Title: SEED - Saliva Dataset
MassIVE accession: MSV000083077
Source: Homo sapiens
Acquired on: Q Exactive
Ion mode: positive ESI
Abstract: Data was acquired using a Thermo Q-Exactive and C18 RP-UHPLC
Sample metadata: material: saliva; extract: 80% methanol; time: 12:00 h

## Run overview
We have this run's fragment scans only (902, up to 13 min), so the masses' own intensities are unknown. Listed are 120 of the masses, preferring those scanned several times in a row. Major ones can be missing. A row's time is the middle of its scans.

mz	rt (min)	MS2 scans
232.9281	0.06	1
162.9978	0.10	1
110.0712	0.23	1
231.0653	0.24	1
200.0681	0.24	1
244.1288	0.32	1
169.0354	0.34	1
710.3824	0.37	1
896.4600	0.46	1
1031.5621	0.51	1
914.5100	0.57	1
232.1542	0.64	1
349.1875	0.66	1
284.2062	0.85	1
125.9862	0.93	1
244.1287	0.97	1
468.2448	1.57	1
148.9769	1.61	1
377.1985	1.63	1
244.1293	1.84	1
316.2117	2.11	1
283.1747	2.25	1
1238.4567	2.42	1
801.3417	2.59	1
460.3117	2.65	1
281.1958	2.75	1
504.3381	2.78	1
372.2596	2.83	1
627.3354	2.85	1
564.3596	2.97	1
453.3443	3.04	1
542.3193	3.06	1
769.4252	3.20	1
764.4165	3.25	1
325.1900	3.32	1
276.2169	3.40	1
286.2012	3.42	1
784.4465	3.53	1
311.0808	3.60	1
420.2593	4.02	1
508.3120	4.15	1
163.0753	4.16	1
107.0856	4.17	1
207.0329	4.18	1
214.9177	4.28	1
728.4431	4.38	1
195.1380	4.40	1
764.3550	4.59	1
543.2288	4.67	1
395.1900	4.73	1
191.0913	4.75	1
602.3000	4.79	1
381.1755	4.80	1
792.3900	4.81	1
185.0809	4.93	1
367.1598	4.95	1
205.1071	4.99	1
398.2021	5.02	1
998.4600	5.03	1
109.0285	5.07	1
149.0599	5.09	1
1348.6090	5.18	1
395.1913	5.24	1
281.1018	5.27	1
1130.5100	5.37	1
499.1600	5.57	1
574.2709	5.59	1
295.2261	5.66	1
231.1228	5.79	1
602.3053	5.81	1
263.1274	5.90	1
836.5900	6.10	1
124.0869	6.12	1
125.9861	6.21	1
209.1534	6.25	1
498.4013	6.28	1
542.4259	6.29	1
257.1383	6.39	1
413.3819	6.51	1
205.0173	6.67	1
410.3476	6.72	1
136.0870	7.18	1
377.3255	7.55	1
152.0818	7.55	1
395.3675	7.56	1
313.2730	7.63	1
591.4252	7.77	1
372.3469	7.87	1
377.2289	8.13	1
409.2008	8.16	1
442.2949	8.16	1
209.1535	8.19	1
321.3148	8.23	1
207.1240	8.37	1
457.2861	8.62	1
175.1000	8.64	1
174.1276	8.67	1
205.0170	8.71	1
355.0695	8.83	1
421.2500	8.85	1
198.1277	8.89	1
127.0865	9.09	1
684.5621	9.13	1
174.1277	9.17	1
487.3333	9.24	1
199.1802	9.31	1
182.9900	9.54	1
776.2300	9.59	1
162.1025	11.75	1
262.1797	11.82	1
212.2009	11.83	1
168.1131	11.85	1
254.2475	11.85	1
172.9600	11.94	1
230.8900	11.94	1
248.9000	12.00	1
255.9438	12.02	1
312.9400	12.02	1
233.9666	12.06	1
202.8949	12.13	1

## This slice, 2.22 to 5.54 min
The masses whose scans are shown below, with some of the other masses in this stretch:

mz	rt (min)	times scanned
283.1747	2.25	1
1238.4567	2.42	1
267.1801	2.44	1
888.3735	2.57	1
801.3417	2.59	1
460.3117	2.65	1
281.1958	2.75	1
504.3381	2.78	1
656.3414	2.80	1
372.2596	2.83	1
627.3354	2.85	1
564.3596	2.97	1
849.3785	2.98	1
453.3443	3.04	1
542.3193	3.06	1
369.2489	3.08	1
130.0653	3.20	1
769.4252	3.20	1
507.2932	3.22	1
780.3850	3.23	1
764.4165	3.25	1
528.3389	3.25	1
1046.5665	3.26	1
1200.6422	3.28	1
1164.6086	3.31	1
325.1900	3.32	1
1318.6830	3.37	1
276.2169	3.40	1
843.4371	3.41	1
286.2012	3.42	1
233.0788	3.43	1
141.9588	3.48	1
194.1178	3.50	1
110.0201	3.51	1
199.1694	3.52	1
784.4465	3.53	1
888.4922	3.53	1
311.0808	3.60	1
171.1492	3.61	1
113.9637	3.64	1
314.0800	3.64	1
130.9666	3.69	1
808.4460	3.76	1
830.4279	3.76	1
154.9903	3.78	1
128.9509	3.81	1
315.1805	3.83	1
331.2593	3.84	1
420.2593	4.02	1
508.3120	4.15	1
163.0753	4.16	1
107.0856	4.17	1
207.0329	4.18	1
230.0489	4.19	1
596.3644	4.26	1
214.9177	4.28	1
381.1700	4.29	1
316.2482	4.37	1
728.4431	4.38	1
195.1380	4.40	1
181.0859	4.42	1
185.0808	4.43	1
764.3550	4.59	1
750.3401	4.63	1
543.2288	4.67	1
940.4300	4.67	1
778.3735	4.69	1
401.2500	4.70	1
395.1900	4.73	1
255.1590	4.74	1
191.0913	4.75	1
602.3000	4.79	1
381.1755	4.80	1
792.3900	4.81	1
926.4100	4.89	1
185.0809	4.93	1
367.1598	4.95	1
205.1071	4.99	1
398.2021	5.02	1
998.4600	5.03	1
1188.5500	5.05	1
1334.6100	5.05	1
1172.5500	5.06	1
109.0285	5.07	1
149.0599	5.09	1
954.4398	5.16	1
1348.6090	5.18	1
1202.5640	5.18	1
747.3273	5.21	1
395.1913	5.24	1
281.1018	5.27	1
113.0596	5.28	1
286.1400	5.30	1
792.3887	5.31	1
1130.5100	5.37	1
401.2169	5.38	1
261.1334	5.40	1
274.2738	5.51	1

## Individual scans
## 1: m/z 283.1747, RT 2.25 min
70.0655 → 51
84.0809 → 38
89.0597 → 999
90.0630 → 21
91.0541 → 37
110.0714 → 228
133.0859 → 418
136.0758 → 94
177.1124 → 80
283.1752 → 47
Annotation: C12H26O7, [M+H]+: Hexaethylene glycol or an isomer (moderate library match). OCCOCCOCCOCCOCCOCCO. Belongs to Organic oxygen compounds / Organooxygen compounds.
Fragment ions: 283.1752 = C12H27O7+ (precursor) | 177.1124 = C8H17O4+ | 133.0859 = C6H13O3+ | 89.0597 = C4H9O2+

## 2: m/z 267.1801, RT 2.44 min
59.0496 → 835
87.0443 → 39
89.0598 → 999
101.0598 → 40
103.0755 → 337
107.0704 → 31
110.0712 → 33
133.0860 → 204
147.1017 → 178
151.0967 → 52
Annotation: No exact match. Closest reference: 2,5,8,11,14-Pentaoxahexadecan-16-ol, COCCOCCOCCOCCOCCO ([M+H]+ 253.1646), shifted by +14.0157 (+CH2). That gives C12H26O6 ([M+H]+). Most simply one more CH2 (methylated form or homolog), position undetermined. The link is tentative.
Fragment ions: 147.1017 = C7H15O3+ | 133.0860 = C6H13O3+ | 103.0755 = C5H11O2+ | 101.0598 = C5H9O2+ | 89.0598 = C4H9O2+ | 87.0443 = C4H7O2+ | 59.0496 = C3H7O+

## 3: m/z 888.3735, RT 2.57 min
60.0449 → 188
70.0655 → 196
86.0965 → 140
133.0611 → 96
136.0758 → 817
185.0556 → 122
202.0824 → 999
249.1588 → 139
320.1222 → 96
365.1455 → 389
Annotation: C39H54N9O15+; most likely C39H53N9O15 as [M+H]+. No structure assigned. (p = 0.91). Likely class: Peptidomimetics.
Fragment ions: 320.1222 = C11H14N9O3+ | 202.0824 = C7H12N3O4+ | 185.0556 = C7H9N2O4+ | 136.0758 = C8H10NO+ | 133.0611 = C4H9N2O3+ | 86.0965 = C5H12N+ | 70.0655 = C4H8N+ | 60.0449 = C2H6NO+

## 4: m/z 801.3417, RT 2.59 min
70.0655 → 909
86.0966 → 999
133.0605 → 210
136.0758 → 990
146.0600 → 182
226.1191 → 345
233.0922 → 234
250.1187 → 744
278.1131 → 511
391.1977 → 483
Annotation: The ion is C36H49N8O13+. (p = 0.98). Likely class: Polypeptides.
Fragment ions: 278.1131 = C13H16N3O4+ | 250.1187 = C12H16N3O3+ | 233.0922 = C12H13N2O3+ | 226.1191 = C10H16N3O3+ | 146.0600 = C9H8NO+ | 136.0758 = C8H10NO+ | 133.0605 = C4H9N2O3+ | 86.0966 = C5H12N+ | 70.0655 = C4H8N+

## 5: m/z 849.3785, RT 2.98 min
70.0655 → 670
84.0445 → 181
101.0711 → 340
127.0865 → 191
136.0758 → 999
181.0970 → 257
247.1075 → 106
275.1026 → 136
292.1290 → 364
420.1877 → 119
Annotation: The ion is C41H53N8O12+. (p = 0.97). Likely class: Polypeptides.
Fragment ions: 292.1290 = C14H18N3O4+ | 275.1026 = C14H15N2O4+ | 247.1075 = C13H15N2O3+ | 181.0970 = C9H13N2O2+ | 136.0758 = C8H10NO+ | 127.0865 = C6H11N2O+ | 101.0711 = C4H9N2O+ | 84.0445 = C4H6NO+ | 70.0655 = C4H8N+

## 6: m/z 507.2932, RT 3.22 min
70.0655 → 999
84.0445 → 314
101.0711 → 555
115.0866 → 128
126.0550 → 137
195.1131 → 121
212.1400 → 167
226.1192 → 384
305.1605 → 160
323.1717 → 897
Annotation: C24H39N6O6+; most likely C24H38N6O6 as [M+H]+. No structure assigned. (p = 1.00). Likely class: Carboxylic acids and derivatives.
Fragment ions: 323.1717 = C15H23N4O4+ | 305.1605 = C15H21N4O3+ | 226.1192 = C10H16N3O3+ | 212.1400 = C10H18N3O2+ | 195.1131 = C10H15N2O2+ | 126.0550 = C6H8NO2+ | 115.0866 = C5H11N2O+ | 101.0711 = C4H9N2O+ | 84.0445 = C4H6NO+ | 70.0655 = C4H8N+

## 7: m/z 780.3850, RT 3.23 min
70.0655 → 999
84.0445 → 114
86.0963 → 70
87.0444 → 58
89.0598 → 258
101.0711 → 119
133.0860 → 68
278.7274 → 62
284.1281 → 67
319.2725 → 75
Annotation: Low-mass fragments fit 133.0860 C6H13O3+, 101.0711 C4H9N2O+, 89.0598 C4H9O2+, 87.0444 C4H7O2+, 86.0963 C5H12N+, 84.0445 C4H6NO+, 70.0655 C4H8N+.

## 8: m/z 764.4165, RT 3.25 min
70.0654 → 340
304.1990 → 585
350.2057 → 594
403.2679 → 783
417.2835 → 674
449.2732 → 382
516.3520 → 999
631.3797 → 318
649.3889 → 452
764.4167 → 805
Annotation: C34H59N7NaO11+; most likely C34H59N7O11 as [M+Na]+. No structure assigned. (p = 0.81).
Fragment ions: 764.4167 = C34H59N7NaO11+ (precursor) | 649.3889 = C30H54N6NaO8+ | 70.0654 = C4H8N+

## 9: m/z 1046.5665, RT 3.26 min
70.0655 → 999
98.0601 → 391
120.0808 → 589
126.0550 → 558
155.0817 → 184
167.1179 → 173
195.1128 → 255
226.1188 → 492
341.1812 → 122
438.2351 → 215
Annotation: Low-mass fragments fit 167.1179 C9H15N2O+, 155.0817 C7H11N2O2+, 126.0550 C6H8NO2+, 120.0808 C8H10N+, 98.0601 C5H8NO+, 70.0655 C4H8N+.

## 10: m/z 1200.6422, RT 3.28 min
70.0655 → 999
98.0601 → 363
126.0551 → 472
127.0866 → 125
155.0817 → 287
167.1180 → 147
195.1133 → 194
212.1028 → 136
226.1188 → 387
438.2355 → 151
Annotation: Best ion formula, uncertain: C59H86N13O14+. (p = 0.53).
Fragment ions: 226.1188 = C10H16N3O3+ | 212.1028 = C9H14N3O3+ | 195.1133 = C10H15N2O2+ | 167.1180 = C9H15N2O+ | 155.0817 = C7H11N2O2+ | 127.0866 = C6H11N2O+ | 126.0551 = C6H8NO2+ | 98.0601 = C5H8NO+ | 70.0655 = C4H8N+

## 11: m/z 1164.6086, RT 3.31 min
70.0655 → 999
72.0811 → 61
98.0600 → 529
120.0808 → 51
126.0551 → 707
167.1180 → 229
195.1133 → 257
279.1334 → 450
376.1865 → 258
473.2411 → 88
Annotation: Low-mass fragments fit 167.1180 C9H15N2O+, 126.0551 C6H8NO2+, 120.0808 C8H10N+, 98.0600 C5H8NO+, 72.0811 C4H10N+, 70.0655 C4H8N+.

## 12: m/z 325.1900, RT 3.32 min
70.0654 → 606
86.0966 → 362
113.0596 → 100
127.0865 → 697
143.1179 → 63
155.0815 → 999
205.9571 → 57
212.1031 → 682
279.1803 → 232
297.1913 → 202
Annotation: Low-mass fragments fit 155.0815 C7H11N2O2+, 143.1179 C7H15N2O+, 127.0865 C6H11N2O+, 113.0596 C6H9O2+, 86.0966 C5H12N+, 70.0654 C4H8N+.

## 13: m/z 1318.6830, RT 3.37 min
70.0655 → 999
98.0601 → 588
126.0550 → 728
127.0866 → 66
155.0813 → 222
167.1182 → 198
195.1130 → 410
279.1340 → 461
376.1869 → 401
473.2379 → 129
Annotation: Low-mass fragments fit 167.1182 C9H15N2O+, 127.0866 C6H11N2O+, 126.0550 C6H8NO2+, 98.0601 C5H8NO+, 70.0655 C4H8N+.

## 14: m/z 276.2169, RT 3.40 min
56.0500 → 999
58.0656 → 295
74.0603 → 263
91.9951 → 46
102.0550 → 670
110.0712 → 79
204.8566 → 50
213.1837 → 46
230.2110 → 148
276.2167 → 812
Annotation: C14H30NO4+; most likely C14H29NO4 as [M+H]+. No structure assigned. (p = 0.91). Likely class: Carboxylic acids and derivatives.
Fragment ions: 276.2167 = C14H30NO4+ (precursor) | 230.2110 = C13H28NO2+ | 102.0550 = C4H8NO2+ | 74.0603 = C3H8NO+ | 58.0656 = C3H8N+ | 56.0500 = C3H6N+

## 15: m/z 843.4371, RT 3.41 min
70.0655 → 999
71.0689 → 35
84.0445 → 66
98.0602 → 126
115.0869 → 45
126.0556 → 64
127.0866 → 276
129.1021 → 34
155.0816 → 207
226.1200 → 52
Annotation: C42H60N8NaO9+; most likely C42H60N8O9 as [M+Na]+. No structure assigned. (p = 0.72). Likely class: Polypeptides. This ion alone may not settle the call.
Fragment ions: 226.1200 = C13H17NNaO+ | 155.0816 = C7H11N2O2+ | 127.0866 = C6H11N2O+ | 126.0556 = C6H8NO2+ | 115.0869 = C5H11N2O+ | 98.0602 = C5H8NO+ | 84.0445 = C4H6NO+ | 70.0655 = C4H8N+

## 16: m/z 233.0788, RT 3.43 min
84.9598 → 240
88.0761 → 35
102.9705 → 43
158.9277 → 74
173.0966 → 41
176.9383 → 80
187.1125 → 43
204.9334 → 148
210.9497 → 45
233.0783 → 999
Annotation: Likely inorganic or metal-containing ion. (p = 0.80)

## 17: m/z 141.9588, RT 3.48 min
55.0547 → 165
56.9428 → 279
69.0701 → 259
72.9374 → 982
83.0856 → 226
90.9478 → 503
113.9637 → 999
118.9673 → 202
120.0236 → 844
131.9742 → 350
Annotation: Likely inorganic or metal-containing ion. (p = 0.80)

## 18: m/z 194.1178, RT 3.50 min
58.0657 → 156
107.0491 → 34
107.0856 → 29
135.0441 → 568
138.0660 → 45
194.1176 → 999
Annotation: [M]+ of C11H16NO2; best candidate, uncertain: (4-carboxyphenyl)methyl-trimethylazanium, C[N+](C)(C)Cc1ccc(C(=O)O)cc1. (p = 0.57).
Fragment ions: 194.1176 = C11H16NO2+ (precursor) | 135.0441 = C8H7O2+ | 107.0856 = C8H11+ | 107.0491 = C7H7O+ | 58.0657 = C3H8N+
Possible structures for C11H16NO2 [M]+ (probability): (4-carboxyphenyl)methyl-trimethylazanium, C[N+](C)(C)Cc1ccc(C(=O)O)cc1 (0.57) | (3-carboxyphenyl)methyl-trimethylazanium, C[N+](C)(C)Cc1cccc(C(=O)O)c1 (0.06) | not listed (0.37)

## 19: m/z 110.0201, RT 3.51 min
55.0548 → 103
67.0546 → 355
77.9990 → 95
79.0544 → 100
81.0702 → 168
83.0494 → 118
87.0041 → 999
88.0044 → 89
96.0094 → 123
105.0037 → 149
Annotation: Likely inorganic or metal-containing ion. A better scan would help confirm this. (p = 0.89)

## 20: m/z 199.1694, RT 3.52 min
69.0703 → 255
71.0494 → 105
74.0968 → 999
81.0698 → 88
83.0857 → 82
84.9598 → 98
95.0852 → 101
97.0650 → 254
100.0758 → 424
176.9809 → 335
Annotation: Best ion formula, uncertain: C12H23O2+. Some main peaks are unassigned, so the spectrum may be mixed.

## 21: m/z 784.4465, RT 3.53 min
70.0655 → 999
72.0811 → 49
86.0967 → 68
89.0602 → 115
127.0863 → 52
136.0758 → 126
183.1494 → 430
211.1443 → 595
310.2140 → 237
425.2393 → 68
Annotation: C36H62N7O12+; most likely C36H61N7O12 as [M+H]+. No structure assigned. (p = 0.80).
Fragment ions: 211.1443 = C11H19N2O2+ | 183.1494 = C10H19N2O+ | 136.0758 = C8H10NO+ | 127.0863 = C6H11N2O+ | 89.0602 = C4H9O2+ | 86.0967 = C5H12N+ | 72.0811 = C4H10N+ | 70.0655 = C4H8N+

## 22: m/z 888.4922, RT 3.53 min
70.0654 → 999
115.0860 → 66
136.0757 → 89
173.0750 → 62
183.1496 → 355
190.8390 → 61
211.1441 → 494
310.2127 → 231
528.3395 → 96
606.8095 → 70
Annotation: Best ion formula, uncertain: C41H66N11O11+. (p = 0.51).
Fragment ions: 310.2127 = C16H28N3O3+ | 211.1441 = C11H19N2O2+ | 183.1496 = C10H19N2O+ | 136.0757 = C8H10NO+ | 115.0860 = C5H11N2O+ | 70.0654 = C4H8N+

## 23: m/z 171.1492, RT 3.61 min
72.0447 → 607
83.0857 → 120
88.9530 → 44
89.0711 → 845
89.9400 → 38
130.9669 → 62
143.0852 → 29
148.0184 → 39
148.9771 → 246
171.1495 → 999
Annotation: C9H19N2O+; most likely C9H18N2O as [M+H]+. No structure assigned. (p = 0.89).
Fragment ions: 171.1495 = C9H19N2O+ (precursor) | 89.0711 = C3H9N2O+ | 83.0857 = C6H11+ | 72.0447 = C3H6NO+
Possible structures for C9H18N2O [M+H]+ (probability): 3-Cyclohexyl-1,1-dimethylurea, CN(C)C(=O)NC1CCCCC1 (0.14) | not listed (0.86)

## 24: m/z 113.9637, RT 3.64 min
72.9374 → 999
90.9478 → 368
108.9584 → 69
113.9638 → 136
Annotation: Probably not a sample metabolite as such: iron adduct ion, FeC2H4NO+. (p = 0.97)

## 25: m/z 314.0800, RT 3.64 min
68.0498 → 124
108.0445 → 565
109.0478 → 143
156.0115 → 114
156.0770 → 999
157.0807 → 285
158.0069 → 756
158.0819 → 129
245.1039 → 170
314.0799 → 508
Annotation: Low-mass fragments fit 156.0770 C6H10N3O2+, 108.0445 C6H6NO+, 68.0498 C4H6N+.

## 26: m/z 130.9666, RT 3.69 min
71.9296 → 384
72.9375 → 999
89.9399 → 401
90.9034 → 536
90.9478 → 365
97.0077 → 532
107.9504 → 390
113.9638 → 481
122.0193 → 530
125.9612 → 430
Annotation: Probably not a sample metabolite as such: iron adduct ion, FeC2H5NO2+. (p = 0.97)

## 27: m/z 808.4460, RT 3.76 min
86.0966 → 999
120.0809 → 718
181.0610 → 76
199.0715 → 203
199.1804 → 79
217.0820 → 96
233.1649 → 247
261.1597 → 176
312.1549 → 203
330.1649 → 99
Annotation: C38H62N7O12+; most likely C38H61N7O12 as [M+H]+. No structure assigned. (p = 0.88).
Fragment ions: 312.1549 = C14H22N3O5+ | 261.1597 = C15H21N2O2+ | 233.1649 = C14H21N2O+ | 217.0820 = C8H13N2O5+ | 199.1804 = C11H23N2O+ | 199.0715 = C8H11N2O4+ | 181.0610 = C8H9N2O3+ | 120.0809 = C8H10N+ | 86.0966 = C5H12N+

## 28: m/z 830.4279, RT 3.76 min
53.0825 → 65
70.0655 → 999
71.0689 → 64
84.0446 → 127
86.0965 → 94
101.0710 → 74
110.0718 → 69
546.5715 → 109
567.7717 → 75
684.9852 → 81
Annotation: Appears at about the same time as scan 27, and the two masses fit one molecule, C38H61N7O12, as [M+H]+ there and [M+Na]+ here. That would make the ion C38H61N7NaO12+.
Fragment ions: 110.0718 = C5H8N3+ | 101.0710 = C4H9N2O+ | 86.0965 = C5H12N+ | 84.0446 = C4H6NO+ | 70.0655 = C4H8N+

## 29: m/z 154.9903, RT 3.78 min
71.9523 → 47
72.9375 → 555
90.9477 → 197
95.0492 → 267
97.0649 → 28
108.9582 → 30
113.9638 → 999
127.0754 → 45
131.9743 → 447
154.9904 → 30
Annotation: Likely inorganic or metal-containing ion. (p = 0.80)

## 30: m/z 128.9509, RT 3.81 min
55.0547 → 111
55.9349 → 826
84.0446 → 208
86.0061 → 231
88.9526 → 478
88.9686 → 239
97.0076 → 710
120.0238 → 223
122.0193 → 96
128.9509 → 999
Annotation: Likely inorganic or metal-containing ion. (p = 0.80)

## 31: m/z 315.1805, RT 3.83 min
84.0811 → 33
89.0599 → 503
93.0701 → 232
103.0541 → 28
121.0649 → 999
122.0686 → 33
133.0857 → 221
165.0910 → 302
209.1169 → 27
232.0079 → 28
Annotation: [M+H]+ of C16H26O6, probably 2-[2-[2-[2-(2-phenoxyethoxy)ethoxy]ethoxy]ethoxy]ethanol, OCCOCCOCCOCCOCCOc1ccccc1. (p = 0.72). Likely class: Phenol ethers.
Fragment ions: 165.0910 = C10H13O2+ (piece *CCOCCOc1ccccc1) | 133.0857 = C6H13O3+ (piece *CCOCCOCCO) | 121.0649 = C8H9O+ (piece *CCOc1ccccc1) | 93.0701 = C7H9+ | 89.0599 = C4H9O2+ (piece *CCOCCO)
Possible structures for C16H26O6 [M+H]+ (probability): 2-[2-[2-[2-(2-phenoxyethoxy)ethoxy]ethoxy]ethoxy]ethanol, OCCOCCOCCOCCOCCOc1ccccc1 (0.72) | not listed (0.28)

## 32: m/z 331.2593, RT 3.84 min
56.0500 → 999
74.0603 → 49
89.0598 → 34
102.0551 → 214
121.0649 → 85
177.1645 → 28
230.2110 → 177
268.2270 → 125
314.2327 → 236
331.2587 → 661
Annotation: C17H35N2O4+; most likely C17H34N2O4 as [M+H]+. No structure assigned. (p = 0.92). Likely class: Carboxylic acids and derivatives.
Fragment ions: 331.2587 = C17H35N2O4+ (precursor) | 314.2327 = C17H32NO4+ | 268.2270 = C16H30NO2+ | 230.2110 = C13H28NO2+ | 121.0649 = C8H9O+ | 102.0551 = C4H8NO2+ | 74.0603 = C3H8NO+ | 56.0500 = C3H6N+

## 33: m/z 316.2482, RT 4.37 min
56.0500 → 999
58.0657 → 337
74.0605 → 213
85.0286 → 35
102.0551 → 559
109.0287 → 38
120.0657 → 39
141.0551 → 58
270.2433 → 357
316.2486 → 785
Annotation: The ion is C17H34NO4+. (p = 1.00). Likely class: Carboxylic acids and derivatives.
Fragment ions: 316.2486 = C17H34NO4+ (precursor) | 270.2433 = C16H32NO2+ | 141.0551 = C7H9O3+ | 102.0551 = C4H8NO2+ | 74.0605 = C3H8NO+ | 58.0657 = C3H8N+ | 56.0500 = C3H6N+

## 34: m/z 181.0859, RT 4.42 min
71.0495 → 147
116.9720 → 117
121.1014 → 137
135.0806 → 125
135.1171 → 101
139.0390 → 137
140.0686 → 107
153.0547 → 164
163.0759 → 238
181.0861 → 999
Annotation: C10H13O3+; most likely C10H12O3 as [M+H]+. No structure assigned. (p = 0.75).
Fragment ions: 181.0861 = C10H13O3+ (precursor) | 163.0759 = C10H11O2+ | 153.0547 = C8H9O3+ | 139.0390 = C7H7O3+ | 135.0806 = C9H11O+ | 71.0495 = C4H7O+
Possible structures for C10H12O3 [M+H]+ (probability): 1-(2,4-Dihydroxyphenyl)-1-butanone, CCCC(=O)c1ccc(O)cc1O (0.07) | 4-hydroxy-6-[(E)-pent-1-enyl]pyran-2-one, CCCC=Cc1cc(O)cc(=O)o1 (0.05) | not listed (0.88)

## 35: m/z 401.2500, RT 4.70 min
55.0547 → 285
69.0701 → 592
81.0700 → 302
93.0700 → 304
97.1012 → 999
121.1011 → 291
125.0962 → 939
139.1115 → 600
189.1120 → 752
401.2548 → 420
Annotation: Best ion formula, uncertain: C19H38NaO7+. This ion alone may not settle the call. (p = 0.67).
Fragment ions: 401.2548 = C19H38NaO7+ (precursor) | 189.1120 = C9H17O4+ | 139.1115 = C9H15O+ | 125.0962 = C8H13O+ | 121.1011 = C9H13+ | 97.1012 = C7H13+ | 93.0700 = C7H9+ | 81.0700 = C6H9+ | 69.0701 = C5H9+ | 55.0547 = C4H7+

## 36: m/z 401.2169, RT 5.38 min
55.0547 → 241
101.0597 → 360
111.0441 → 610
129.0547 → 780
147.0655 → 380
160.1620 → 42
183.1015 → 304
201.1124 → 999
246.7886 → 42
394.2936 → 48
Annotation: The ion is C20H33O8+. (p = 1.00). Likely class: Carboxylic acids and derivatives.
Fragment ions: 201.1124 = C10H17O4+ | 183.1015 = C10H15O3+ | 147.0655 = C6H11O4+ | 129.0547 = C6H9O3+ | 111.0441 = C6H7O2+ | 101.0597 = C5H9O2+ | 55.0547 = C4H7+

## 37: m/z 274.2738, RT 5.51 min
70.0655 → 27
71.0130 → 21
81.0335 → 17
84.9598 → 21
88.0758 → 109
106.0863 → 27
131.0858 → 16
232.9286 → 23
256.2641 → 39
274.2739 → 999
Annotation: The ion is C16H36NO2+. (p = 1.00). Likely class: Fatty Acyls.
Fragment ions: 274.2739 = C16H36NO2+ (precursor) | 256.2641 = C16H34NO+

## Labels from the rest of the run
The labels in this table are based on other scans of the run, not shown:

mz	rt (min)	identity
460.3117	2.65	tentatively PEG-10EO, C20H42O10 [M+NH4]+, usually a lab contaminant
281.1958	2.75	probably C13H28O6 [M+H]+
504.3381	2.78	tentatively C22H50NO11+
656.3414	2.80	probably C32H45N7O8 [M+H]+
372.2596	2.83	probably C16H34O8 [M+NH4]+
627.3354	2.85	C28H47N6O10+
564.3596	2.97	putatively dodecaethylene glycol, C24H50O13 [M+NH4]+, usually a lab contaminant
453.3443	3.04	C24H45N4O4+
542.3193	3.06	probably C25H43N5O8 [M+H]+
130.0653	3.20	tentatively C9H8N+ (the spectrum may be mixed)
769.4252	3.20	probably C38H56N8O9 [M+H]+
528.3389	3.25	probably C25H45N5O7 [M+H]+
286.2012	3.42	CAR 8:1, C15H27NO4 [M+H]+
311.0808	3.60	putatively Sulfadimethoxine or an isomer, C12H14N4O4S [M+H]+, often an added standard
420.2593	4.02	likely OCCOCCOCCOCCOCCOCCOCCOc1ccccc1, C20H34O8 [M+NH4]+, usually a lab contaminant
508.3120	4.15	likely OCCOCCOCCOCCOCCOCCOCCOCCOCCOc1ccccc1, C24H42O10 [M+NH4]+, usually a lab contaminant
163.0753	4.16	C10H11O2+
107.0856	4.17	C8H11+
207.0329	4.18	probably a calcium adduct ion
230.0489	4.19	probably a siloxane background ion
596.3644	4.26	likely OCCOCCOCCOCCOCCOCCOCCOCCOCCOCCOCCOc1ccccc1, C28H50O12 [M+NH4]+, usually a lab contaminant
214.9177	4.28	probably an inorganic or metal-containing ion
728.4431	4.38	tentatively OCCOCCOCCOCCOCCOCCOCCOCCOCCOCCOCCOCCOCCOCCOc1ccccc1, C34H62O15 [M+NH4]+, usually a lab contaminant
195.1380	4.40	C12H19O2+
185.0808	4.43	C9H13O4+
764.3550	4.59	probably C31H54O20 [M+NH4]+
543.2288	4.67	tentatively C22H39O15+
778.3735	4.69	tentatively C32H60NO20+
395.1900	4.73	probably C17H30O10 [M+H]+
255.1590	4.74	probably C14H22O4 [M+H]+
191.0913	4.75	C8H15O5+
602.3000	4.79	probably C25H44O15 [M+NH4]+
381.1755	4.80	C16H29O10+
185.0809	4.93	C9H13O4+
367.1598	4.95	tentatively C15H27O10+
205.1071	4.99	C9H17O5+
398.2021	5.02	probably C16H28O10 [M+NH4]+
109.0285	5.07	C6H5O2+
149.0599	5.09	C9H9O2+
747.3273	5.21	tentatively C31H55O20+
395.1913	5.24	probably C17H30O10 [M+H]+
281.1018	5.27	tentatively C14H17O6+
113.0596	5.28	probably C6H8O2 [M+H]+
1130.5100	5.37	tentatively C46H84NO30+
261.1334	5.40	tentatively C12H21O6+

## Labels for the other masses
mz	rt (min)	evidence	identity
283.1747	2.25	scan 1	tentatively Hexaethylene glycol or an isomer, C12H26O7 [M+H]+, usually a lab contaminant
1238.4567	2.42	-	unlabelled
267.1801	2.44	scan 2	probably C12H26O6 [M+H]+
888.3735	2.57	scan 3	probably C39H53N9O15 [M+H]+
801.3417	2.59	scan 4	C36H49N8O13+
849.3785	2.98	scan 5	C41H53N8O12+
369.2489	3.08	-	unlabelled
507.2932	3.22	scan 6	probably C24H38N6O6 [M+H]+
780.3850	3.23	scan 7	unlabelled
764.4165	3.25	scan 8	probably C34H59N7O11 [M+Na]+
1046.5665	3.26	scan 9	unlabelled
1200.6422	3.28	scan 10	tentatively C59H86N13O14+
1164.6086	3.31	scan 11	unlabelled
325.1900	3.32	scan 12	unlabelled
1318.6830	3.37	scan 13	unlabelled
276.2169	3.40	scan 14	probably C14H29NO4 [M+H]+
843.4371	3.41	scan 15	probably C42H60N8O9 [M+Na]+
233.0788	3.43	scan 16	probably an inorganic or metal-containing ion
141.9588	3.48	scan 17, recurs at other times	probably an inorganic or metal-containing ion (perhaps background, or a peak's tail)
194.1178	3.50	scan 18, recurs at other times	tentatively (4-carboxyphenyl)methyl-trimethylazanium, C11H16NO2 [M]+, usually a lab contaminant (perhaps background, or a peak's tail)
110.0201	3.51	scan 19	probably an inorganic or metal-containing ion
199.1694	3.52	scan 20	tentatively C12H23O2+ (the spectrum may be mixed)
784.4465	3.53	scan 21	probably C36H61N7O12 [M+H]+
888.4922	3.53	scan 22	tentatively C41H66N11O11+
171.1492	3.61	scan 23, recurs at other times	probably C9H18N2O [M+H]+ (perhaps background, or a peak's tail)
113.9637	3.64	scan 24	probably an iron adduct ion
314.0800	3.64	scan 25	unlabelled
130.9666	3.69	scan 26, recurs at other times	probably an iron adduct ion (perhaps background, or a peak's tail)
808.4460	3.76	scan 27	probably C38H61N7O12 [M+H]+
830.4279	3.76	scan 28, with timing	probably [M+Na]+ of the molecule that gives 808.4460 (C38H61N7O12)
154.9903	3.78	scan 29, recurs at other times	probably an inorganic or metal-containing ion (perhaps background, or a peak's tail)
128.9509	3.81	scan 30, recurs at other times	probably an inorganic or metal-containing ion (perhaps background, or a peak's tail)
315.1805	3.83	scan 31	likely 2-[2-[2-[2-(2-phenoxyethoxy)ethoxy]ethoxy]ethoxy]ethanol, C16H26O6 [M+H]+, usually a lab contaminant
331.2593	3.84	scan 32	probably C17H34N2O4 [M+H]+
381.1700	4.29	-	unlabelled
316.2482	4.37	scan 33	C17H34NO4+
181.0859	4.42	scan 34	probably C10H12O3 [M+H]+
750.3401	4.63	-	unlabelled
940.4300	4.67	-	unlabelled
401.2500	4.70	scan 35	tentatively C19H38NaO7+
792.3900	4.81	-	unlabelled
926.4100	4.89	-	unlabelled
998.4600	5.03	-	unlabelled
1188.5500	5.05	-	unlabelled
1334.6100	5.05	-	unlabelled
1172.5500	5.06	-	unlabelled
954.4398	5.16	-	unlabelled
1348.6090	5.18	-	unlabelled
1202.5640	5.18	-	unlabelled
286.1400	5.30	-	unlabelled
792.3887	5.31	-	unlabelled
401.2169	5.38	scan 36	C20H33O8+
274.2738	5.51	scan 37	C16H36NO2+

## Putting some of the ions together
- At 3.76 min, 2 masses probably come from one molecule, C38H61N7O12: 808.4460 [M+H]+ and 830.4279 [M+Na]+.